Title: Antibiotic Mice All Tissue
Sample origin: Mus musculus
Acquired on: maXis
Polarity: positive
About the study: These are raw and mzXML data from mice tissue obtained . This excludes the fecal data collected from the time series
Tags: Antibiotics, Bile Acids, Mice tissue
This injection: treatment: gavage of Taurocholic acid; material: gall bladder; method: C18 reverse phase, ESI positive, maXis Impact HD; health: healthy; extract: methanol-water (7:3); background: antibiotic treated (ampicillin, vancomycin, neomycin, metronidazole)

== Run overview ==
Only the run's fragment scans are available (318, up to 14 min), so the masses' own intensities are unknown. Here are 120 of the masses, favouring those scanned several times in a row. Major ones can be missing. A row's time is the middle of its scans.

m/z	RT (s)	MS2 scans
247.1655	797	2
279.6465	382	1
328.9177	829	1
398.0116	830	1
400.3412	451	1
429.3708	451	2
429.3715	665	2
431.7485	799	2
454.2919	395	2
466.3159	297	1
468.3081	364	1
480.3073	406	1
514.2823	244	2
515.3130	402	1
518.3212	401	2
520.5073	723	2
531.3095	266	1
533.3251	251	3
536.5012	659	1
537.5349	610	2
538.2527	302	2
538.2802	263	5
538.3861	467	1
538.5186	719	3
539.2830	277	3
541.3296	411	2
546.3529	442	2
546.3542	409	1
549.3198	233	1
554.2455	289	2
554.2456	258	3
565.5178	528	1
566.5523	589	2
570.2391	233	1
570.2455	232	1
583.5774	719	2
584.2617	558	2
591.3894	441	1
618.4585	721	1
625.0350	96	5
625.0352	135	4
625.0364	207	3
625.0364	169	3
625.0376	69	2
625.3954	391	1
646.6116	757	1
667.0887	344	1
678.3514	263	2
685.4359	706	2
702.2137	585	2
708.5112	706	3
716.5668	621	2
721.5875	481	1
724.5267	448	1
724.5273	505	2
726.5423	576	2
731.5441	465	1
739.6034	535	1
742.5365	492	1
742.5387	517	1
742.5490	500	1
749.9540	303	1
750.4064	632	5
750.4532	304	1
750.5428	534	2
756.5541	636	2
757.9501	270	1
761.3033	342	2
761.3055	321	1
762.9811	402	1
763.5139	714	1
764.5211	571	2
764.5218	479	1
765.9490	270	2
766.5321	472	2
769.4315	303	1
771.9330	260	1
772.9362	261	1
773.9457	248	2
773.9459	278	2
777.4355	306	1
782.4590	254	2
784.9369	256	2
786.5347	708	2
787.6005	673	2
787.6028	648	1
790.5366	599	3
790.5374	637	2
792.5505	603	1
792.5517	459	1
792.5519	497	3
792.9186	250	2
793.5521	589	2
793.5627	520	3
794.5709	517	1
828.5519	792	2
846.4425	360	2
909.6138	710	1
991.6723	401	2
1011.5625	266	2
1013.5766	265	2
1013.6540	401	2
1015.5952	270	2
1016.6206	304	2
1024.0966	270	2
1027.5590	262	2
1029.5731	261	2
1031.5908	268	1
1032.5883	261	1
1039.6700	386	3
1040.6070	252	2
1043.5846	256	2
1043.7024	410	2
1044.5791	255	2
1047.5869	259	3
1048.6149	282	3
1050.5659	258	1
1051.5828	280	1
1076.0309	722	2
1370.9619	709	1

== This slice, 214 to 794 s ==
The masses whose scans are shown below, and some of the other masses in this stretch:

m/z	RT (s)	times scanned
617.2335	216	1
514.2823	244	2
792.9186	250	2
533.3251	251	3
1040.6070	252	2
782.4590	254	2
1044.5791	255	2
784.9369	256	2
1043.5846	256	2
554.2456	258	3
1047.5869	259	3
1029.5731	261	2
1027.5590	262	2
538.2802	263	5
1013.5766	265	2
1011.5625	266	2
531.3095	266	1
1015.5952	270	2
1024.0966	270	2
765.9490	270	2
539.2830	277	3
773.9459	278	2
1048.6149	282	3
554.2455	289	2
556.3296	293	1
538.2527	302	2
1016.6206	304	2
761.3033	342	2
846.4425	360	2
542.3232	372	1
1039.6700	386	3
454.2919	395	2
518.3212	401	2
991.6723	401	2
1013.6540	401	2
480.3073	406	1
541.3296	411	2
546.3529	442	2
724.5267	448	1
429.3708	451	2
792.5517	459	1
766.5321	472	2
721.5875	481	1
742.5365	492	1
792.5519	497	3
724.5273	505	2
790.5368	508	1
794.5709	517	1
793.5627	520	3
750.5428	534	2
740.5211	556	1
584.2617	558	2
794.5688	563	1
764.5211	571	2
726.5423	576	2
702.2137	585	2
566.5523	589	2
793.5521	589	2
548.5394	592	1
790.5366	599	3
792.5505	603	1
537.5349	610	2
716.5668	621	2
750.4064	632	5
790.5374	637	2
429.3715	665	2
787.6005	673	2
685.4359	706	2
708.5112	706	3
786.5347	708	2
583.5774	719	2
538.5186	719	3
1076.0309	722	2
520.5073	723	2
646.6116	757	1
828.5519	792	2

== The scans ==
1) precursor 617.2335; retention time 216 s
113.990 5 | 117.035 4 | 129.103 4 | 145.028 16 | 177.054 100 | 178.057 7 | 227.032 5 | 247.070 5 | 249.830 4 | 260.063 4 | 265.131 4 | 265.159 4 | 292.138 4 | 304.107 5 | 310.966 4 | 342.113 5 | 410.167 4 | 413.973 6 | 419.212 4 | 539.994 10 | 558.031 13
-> Likely formula C30H36N2O12 ([M+H]+, ion C30H37N2O12+). (p = 0.92).
Structure candidates for C30H36N2O12 [M+H]+, most likely first: COc1cc(C=CC(=O)NCCCCNC(=O)C=Cc2ccc(OC3OC(C(=O)O)C(O)C(O)C3O)c(OC)c2)ccc1O (in silico) 0.20 | none of these 0.80
Annotated peaks: 145.028 C9H5O2+ | 177.054 C10H9O3+ | 227.032 C13H7O4+ | 247.070 C12H11N2O4+ | 292.138 C12H22NO7+ | 419.212 C29H27N2O+

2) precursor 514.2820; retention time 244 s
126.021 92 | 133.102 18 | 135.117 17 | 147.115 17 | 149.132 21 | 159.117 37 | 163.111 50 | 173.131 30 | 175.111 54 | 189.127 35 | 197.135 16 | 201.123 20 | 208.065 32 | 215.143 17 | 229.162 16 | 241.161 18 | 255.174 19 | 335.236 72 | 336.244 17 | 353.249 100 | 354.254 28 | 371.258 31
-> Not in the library, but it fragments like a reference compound (CC(CCC(=O)NCCS(=O)(=O)O)C1CCC2C3C=CC4CC(=O)CCC4(C)C3CC(O)C12C) offset by +18.0106 = +H2O. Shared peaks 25, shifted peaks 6. That gives C26H44NO7S+. The scaffold is a hypothesis.
Annotated peaks: 126.021 C2H8NO3S+ | 159.117 C12H15+ | 163.111 C11H15O+ | 173.131 C13H17+ | 175.111 C12H15O+ | 189.127 C13H17O+ | 197.135 C12H21S+ | 229.162 C13H25OS+ | 241.161 C14H25OS+ | 335.236 C24H31O+ | 336.244 C24H32O+• | 353.249 C21H37O2S+ (loss of C5H7NO5) | 371.258 C21H39O3S+ (loss of C5H5NO4)

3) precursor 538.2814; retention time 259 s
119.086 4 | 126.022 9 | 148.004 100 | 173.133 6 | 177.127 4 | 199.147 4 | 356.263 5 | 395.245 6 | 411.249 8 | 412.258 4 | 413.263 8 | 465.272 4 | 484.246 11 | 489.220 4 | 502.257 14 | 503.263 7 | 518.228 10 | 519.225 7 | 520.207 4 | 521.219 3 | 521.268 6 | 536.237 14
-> Composition C26H45NNaO7S+; not identified further. (p = 0.97).
Annotated peaks: 126.022 C2H8NO3S+ | 148.004 C2H7NNaO3S+ | 199.147 C15H19+ | 395.245 C19H39O6S+ (loss of C7H6NNaO) | 413.263 C24H38NaO4+ (loss of C2H7NO3S)

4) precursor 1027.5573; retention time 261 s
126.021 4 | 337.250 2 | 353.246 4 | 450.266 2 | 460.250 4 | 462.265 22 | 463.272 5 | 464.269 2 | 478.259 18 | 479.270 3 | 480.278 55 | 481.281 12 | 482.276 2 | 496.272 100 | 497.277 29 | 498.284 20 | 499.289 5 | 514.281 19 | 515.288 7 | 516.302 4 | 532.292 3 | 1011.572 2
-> Composition C52H87N2O14S2+; not identified further. (p = 0.93). Class: Steroids and steroid derivatives. Another ion of the same compound would help confirm this.
Annotated peaks: 126.021 C2H8NO3S+ | 462.265 C26H40NO4S+

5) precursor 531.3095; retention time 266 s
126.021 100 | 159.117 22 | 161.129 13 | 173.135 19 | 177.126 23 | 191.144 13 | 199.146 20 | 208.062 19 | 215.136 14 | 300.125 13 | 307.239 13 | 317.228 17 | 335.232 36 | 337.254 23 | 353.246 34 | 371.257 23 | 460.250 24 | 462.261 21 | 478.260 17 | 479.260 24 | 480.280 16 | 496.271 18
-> Likely formula C26H43NO7S ([M+NH4]+, ion C26H47N2O7S+). (p = 0.95).
Structure candidates for C26H43NO7S [M+NH4]+, most likely first: CC(CCC(=O)NCCS(=O)(=O)O)C1CCC2C3C(O)C(=O)C4CC(O)CCC4(C)C3CCC12C (in silico) 0.09 | 7-oxo-taurodeoxycholate, CC(CCC(=O)NCCS(=O)(=O)O)C1CCC2C3C(=O)CC4CC(O)CCC4(C)C3CC(O)C12C 0.08 | CC(CCC(=O)NCCS(=O)(=O)O)C1CCC2C3C(OO)C=C4CC(O)CCC4(C)C3CCC12C (in silico) 0.05 | none of these 0.78
Annotated peaks: 126.021 C2H8NO3S+ | 159.117 C12H15+ | 173.135 C10H21S+ | 177.126 C12H17O+ | 208.062 C13H8N2O+• | 300.125 C14H22NO4S+ | 317.228 C21H33S+ | 335.232 C19H31N2O3+ (loss of C7H16O4S) | 337.254 C21H37OS+ (loss of C5H10N2O6) | 371.257 C24H35O3+ | 460.250 C26H38NO4S+ | 478.260 C26H40NO5S+ (loss of 2 H2O + NH3) | 496.271 C26H42NO6S+ (loss of H2O + NH3)

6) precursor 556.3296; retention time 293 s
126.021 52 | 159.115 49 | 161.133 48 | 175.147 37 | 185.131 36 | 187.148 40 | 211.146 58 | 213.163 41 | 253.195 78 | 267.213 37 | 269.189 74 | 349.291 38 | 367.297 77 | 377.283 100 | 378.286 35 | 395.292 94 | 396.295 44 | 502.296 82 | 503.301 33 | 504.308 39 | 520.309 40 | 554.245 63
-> Level 3: related to the [M+H]+ ion of a known compound, CC(C=CC(=O)NCCS(=O)(=O)O)C1CCC2C3C(O)C(O)C4CC(O)CCC4(C)C3CCC12C, with +C3H6 (+42.0470 Da). (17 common, 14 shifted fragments) Formula C29H49NO7S, [M+H]+. Treat the relationship as a lead only.
Annotated peaks: 126.021 C2H8NO3S+ | 175.147 C13H19+ | 187.148 C14H19+ | 211.146 C16H19+ | 213.163 C16H21+ | 253.195 C19H25+ | 267.213 C17H31S+ | 269.189 C19H25O+ | 349.291 C23H41S+ | 367.297 C26H39O+ | 377.283 C27H37O+ | 395.292 C27H39O2+ | 502.296 C29H44NO4S+ (loss of 3 H2O) | 520.309 C29H46NO5S+ (loss of 2 H2O)

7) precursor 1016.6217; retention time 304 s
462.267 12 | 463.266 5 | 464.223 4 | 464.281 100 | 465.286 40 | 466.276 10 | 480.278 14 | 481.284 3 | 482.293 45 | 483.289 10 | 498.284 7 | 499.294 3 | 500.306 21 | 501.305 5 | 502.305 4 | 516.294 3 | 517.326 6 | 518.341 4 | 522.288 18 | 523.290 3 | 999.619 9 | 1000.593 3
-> Composition C52H94N3O12S2+; not identified further. Another ion of the same compound would help confirm this. (p = 0.96)

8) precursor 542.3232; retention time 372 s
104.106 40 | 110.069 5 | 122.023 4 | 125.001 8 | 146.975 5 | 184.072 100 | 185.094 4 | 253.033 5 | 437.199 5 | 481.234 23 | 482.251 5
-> Fragments are those of a lysophosphatidylcholine. Mass fits LPC 20:5, C28H48NO7P, as [M+H]+.
Annotated peaks: 104.106 C5H14NO+ | 122.023 C6H4NO2+ | 185.094 C6H18O4P+

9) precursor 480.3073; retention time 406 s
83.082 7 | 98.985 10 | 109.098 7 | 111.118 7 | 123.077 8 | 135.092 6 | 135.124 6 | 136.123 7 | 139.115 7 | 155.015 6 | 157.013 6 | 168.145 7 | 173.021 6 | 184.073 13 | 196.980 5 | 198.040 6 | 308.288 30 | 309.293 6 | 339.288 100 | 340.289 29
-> Composition C23H47NO7P+; not identified further. This scan alone may not settle the call. (p = 0.98).
Annotated peaks: 339.288 C21H39O3+ (loss of C2H8NO4P)

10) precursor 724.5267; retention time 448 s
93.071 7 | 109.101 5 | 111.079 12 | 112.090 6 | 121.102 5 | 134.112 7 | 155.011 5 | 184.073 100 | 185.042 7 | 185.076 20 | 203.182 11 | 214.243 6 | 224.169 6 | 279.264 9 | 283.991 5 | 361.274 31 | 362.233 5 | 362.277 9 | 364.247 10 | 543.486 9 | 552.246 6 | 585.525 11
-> Best ion formula, uncertain: C41H75NO7P+. (p = 0.77).
Annotated peaks: 109.101 C8H13+ | 111.079 C7H11O+ | 364.247 C21H34NO4+ | 543.486 C33H68O3P+ (loss of C8H7NO4)

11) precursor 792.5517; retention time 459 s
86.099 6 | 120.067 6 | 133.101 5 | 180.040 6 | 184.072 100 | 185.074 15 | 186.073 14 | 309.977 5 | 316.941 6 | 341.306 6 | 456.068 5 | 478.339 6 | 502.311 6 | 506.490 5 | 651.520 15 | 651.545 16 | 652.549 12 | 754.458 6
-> Composition C45H79NO8P+; not identified further. (p = 0.95).
Annotated peaks: 133.101 C10H13+ | 506.490 C33H64NO2+ | 651.545 C40H76O4P+ (loss of C5H3NO4)

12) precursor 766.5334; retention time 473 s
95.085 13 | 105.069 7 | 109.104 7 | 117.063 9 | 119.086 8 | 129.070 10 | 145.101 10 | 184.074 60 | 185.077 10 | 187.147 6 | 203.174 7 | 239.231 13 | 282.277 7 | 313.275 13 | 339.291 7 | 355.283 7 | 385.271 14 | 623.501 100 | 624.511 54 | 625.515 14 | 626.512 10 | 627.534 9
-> Precursor ion composition C43H77NO8P+; no structure assigned.
Annotated peaks: 95.085 C7H11+ | 105.069 C8H9+ | 129.070 C10H9+ | 145.101 C11H13+ | 187.147 C14H19+ | 313.275 C22H35N+• | 355.283 C21H39O4+ | 624.511 C37H71NO4P+ (loss of C6H6O4) | 627.534 C41H71O4+ (loss of C2H6NO4P)

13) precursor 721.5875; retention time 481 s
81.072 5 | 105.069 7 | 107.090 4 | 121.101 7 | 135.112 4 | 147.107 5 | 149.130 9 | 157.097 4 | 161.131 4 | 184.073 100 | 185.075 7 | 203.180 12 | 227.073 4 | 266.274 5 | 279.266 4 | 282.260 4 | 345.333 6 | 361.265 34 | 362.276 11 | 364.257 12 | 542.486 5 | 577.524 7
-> Fragments with one fitting formula: 121.101 C9H13+, 105.069 C8H9+. No formula scored well. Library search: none.

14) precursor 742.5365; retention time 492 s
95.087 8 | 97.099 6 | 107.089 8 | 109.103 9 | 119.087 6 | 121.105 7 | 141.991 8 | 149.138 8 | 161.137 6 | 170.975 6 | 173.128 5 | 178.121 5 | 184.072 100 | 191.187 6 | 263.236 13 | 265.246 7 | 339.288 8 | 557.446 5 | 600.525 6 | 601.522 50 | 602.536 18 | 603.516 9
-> Composition C41H77NO8P+; not identified further. (p = 1.00).
Annotated peaks: 178.121 C11H16NO+ | 263.236 C18H31O+ | 339.288 C21H39O3+

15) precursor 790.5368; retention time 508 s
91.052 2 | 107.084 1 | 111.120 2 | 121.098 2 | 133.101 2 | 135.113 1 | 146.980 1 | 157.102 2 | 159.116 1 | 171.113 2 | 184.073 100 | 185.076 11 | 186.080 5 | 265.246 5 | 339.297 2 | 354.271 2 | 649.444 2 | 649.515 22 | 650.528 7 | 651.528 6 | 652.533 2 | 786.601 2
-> Best ion formula, uncertain: C43H78NNaO8P+. Another ion of the same compound would help confirm this. (p = 0.80)

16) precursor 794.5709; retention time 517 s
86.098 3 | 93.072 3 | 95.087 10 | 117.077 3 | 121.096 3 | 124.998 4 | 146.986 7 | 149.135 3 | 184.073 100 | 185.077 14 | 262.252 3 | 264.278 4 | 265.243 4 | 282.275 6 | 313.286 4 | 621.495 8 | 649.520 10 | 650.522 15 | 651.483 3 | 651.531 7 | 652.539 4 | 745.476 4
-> Likely formula C45H80NO8P ([M+H]+, ion C45H81NO8P+). (p = 0.76). Class: Glycerophospholipids.
Annotated peaks: 652.539 C39H75NO4P+ (loss of C6H6O4)

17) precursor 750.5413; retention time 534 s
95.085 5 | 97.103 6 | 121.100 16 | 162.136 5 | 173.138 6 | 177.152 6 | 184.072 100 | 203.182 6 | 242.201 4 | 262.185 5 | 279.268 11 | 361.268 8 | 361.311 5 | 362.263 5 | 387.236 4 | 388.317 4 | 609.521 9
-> Best ion formula, uncertain: C43H77NO7P+. (p = 0.86).
Annotated peaks: 95.085 C7H11+ | 121.100 C9H13+ | 279.268 C19H35O+ | 609.521 C41H69O3+ (loss of C2H8NO4P)

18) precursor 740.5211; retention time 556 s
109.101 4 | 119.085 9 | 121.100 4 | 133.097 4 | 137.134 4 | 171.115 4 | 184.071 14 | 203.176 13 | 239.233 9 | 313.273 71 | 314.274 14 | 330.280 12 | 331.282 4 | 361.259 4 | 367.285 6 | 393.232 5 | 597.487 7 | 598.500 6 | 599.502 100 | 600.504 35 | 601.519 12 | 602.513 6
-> Composition C41H75NO8P+; not identified further. (p = 1.00).
Annotated peaks: 109.101 C8H13+ | 119.085 C9H11+ | 313.273 C19H37O3+ | 597.487 C39H65O4+ | 599.502 C39H67O4+ (loss of C2H8NO4P) | 601.519 C39H69O4+ (loss of C2H6NO4P) | 602.513 C38H68NO4+ (loss of C3H7O4P)

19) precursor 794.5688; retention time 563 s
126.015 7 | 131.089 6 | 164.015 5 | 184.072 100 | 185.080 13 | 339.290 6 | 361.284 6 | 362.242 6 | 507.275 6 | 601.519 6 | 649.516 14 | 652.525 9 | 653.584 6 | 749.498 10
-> Composition C45H81NO8P+; not identified further. (p = 0.99). Class: Glycerophospholipids.
Annotated peaks: 185.080 C9H13O4+ | 361.284 C20H42O3P+ | 362.242 C18H37NO4P+ | 653.584 C44H77O3+ (loss of CH4NO5P)

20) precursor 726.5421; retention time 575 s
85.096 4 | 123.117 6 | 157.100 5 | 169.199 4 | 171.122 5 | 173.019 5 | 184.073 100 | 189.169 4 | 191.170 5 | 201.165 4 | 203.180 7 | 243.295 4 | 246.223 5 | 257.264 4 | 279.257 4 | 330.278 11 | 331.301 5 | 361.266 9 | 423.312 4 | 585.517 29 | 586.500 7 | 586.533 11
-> Composition C41H77NO7P+; not identified further. (p = 0.95).
Annotated peaks: 123.117 C9H15+ | 157.100 C12H13+ | 330.278 C22H36NO+

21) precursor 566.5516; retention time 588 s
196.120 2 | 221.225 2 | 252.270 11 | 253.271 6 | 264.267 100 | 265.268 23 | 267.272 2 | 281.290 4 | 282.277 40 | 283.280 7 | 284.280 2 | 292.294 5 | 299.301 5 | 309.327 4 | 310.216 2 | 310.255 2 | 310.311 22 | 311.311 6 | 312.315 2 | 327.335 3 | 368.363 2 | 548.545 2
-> Lipid: Cer 18:1;O2/18:0 (C36H71NO3, [M+H]+).
Annotated peaks: 264.267 C18H34N+ | 282.277 C18H36NO+

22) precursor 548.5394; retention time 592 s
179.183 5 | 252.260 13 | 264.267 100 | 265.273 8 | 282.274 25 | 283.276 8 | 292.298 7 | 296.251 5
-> Level 3: Cer 18:1;O2/18:0 | C36H71NO3 | [M+H-H2O]+.
Annotated peaks: 264.267 C18H34N+ | 292.298 C20H38N+

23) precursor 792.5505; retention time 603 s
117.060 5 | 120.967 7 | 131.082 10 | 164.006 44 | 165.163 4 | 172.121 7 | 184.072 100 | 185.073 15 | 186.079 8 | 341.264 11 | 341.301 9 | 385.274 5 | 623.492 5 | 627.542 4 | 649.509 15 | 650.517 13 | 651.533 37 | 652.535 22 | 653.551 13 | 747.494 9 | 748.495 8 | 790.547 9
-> Best ion formula, uncertain: C45H79NO8P+. (p = 0.76).
Annotated peaks: 165.163 C12H21+ | 651.533 C43H71O4+ (loss of C2H8NO4P) | 747.494 C43H72O8P+ (loss of C2H7N)

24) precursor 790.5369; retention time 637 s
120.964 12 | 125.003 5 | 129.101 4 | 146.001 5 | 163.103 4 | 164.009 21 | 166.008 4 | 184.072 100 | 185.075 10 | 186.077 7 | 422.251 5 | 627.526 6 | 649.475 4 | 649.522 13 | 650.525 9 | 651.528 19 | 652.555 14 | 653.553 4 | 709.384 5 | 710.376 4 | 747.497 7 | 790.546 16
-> Best ion formula, uncertain: C45H77NO8P+. (p = 0.71).
Annotated peaks: 164.009 C4H7NO4P+ | 649.475 C35H70O8P+ (loss of C10H7N) | 650.525 C39H73NO4P+ (loss of C6H4O4)

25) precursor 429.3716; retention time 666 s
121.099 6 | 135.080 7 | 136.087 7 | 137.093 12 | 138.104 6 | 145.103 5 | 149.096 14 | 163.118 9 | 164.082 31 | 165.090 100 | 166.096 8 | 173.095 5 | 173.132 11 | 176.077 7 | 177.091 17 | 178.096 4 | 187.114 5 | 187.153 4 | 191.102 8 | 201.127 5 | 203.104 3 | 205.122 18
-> Composition C29H49O2+; not identified further. (p = 0.99).
Annotated peaks: 135.080 C9H11O+ | 149.096 C10H13O+ | 164.082 C10H12O2+• | 165.090 C10H13O2+ | 173.095 C12H13O+ | 173.132 C13H17+ | 177.091 C11H13O2+ | 201.127 C14H17O+ | 205.122 C13H17O2+

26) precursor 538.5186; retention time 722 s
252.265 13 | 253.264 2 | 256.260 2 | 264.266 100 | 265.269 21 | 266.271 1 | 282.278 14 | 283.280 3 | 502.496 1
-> [M+H]+ of Cer 18:1;O2/16:0, C34H67NO3 (rule-based lipid annotation).
Annotated peaks: 264.266 C18H34N+ | 282.278 C18H36NO+

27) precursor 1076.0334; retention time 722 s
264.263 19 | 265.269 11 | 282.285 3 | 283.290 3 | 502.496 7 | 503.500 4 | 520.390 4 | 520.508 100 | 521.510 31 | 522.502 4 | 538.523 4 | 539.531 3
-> Elutes with scan 26, and together they fit one molecule, C34H67NO3, as [M+H]+ there and [2M+H]+ here. That would make the ion C68H135N2O6+.

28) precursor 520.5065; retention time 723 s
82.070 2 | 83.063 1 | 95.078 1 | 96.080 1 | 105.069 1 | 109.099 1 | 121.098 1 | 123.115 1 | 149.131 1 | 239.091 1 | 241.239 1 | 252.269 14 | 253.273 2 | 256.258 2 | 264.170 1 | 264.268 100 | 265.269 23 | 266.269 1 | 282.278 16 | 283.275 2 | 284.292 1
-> Comes out with scan 26, and together they fit one molecule, C34H67NO3, as [M+H]+ there and [M+H-H2O]+ here. That would make the ion C34H66NO2+.
Annotated peaks: 264.268 C18H34N+ | 282.278 C18H36NO+

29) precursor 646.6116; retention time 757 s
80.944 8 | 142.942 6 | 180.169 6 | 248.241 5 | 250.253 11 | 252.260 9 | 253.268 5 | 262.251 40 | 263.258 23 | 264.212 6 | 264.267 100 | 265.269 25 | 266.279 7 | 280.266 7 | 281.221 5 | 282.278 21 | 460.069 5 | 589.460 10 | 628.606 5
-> Fragments are those of a ceramide. Mass fits Cer 42:3;O2, C42H79NO3, as [M+H]+.
Annotated peaks: 250.253 C17H32N+ | 262.251 C18H32N+ | 264.267 C18H34N+ | 282.278 C18H36NO+

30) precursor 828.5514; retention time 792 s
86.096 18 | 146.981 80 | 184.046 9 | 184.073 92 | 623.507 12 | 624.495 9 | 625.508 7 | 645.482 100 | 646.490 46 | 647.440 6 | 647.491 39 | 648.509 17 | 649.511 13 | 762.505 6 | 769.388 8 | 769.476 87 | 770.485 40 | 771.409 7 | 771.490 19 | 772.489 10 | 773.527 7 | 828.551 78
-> Composition C46H80NNaO8P+; not identified further. (p = 0.98). Class: Glycerophospholipids.
Annotated peaks: 86.096 C5H12N+ | 146.981 C2H5NaO4P+ | 646.490 C37H70NNaO4P+ (loss of C9H10O4) | 762.505 C43H73NO8P+ (loss of C3H7Na) | 769.476 C43H71NaO8P+ (loss of C3H9N) | 770.485 C43H72NaO8P+• | 828.551 C46H80NNaO8P+ precursor

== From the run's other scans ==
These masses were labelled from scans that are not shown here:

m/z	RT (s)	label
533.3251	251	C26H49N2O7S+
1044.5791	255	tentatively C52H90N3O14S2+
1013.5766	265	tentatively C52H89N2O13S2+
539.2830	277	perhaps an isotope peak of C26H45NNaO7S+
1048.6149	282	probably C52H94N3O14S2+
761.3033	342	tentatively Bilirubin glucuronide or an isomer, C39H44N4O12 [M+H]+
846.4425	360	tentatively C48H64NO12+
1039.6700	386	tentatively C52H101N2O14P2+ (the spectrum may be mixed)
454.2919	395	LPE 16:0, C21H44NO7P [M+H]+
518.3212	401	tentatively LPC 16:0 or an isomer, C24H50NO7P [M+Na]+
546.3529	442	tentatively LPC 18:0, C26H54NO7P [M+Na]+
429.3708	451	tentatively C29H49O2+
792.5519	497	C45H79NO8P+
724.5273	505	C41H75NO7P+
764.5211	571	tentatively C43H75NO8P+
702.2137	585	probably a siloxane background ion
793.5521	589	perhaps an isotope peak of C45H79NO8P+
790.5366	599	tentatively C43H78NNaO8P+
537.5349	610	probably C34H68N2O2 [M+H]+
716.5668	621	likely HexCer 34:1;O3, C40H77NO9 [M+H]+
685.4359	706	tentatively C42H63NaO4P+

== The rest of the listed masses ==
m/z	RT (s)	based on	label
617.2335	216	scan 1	probably C30H36N2O12 [M+H]+
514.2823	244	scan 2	C26H44NO7S+
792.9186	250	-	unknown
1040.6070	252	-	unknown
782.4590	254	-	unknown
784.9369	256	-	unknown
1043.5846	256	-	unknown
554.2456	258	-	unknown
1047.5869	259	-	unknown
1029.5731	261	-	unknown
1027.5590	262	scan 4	probably C52H87N2O14S2+
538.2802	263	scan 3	C26H45NNaO7S+
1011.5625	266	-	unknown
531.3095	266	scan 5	probably C26H43NO7S [M+NH4]+
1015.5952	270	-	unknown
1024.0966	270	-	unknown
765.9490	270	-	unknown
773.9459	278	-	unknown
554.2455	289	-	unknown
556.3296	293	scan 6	probably C29H49NO7S [M+H]+
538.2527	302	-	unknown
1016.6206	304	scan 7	probably C52H94N3O12S2+
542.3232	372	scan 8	LPC 20:5, C28H48NO7P [M+H]+
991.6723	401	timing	probably [2M+H]+ of the molecule that gives 518.3212 (tentatively LPC 16:0 or an isomer)
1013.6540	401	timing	probably [2M+Na]+ of the molecule that gives 518.3212 (tentatively LPC 16:0 or an isomer)
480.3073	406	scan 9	probably C23H47NO7P+
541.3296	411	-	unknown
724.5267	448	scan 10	tentatively C41H75NO7P+
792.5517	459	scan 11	C45H79NO8P+
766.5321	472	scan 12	C43H77NO8P+
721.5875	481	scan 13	unknown
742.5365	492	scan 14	C41H77NO8P+
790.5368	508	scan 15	tentatively C43H78NNaO8P+
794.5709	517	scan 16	probably C45H80NO8P [M+H]+
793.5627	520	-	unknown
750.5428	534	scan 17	tentatively C43H77NO7P+
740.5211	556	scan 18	C41H75NO8P+
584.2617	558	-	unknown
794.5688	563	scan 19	C45H81NO8P+
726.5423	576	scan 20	C41H77NO7P+
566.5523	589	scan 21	Cer 18:1;O2/18:0, C36H71NO3 [M+H]+
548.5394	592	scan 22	Cer 18:1;O2/18:0, C36H71NO3 [M+H-H2O]+
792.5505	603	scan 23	tentatively C45H79NO8P+
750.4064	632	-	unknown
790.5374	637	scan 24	tentatively C45H77NO8P+
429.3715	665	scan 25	C29H49O2+
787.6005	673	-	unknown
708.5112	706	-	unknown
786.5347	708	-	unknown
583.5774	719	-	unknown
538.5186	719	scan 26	Cer 18:1;O2/16:0, C34H67NO3 [M+H]+
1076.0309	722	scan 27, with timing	probably [2M+H]+ of the molecule that gives 538.5186 (Cer 18:1;O2/16:0)
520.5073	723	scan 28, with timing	probably [M+H-H2O]+ of the molecule that gives 538.5186 (Cer 18:1;O2/16:0)
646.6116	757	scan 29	Cer 42:3;O2, C42H79NO3 [M+H]+
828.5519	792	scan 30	C46H80NNaO8P+

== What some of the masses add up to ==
- At 401 s, 3 masses probably come from one molecule, tentatively LPC 16:0 or an isomer (C24H50NO7P): 518.3212 [M+Na]+, 991.6723 [2M+H]+ and 1013.6540 [2M+Na]+.
- At 719 s, 3 masses probably come from one molecule, Cer 18:1;O2/16:0 (C34H67NO3): 538.5186 [M+H]+, 520.5073 [M+H-H2O]+ and 1076.0309 [2M+H]+.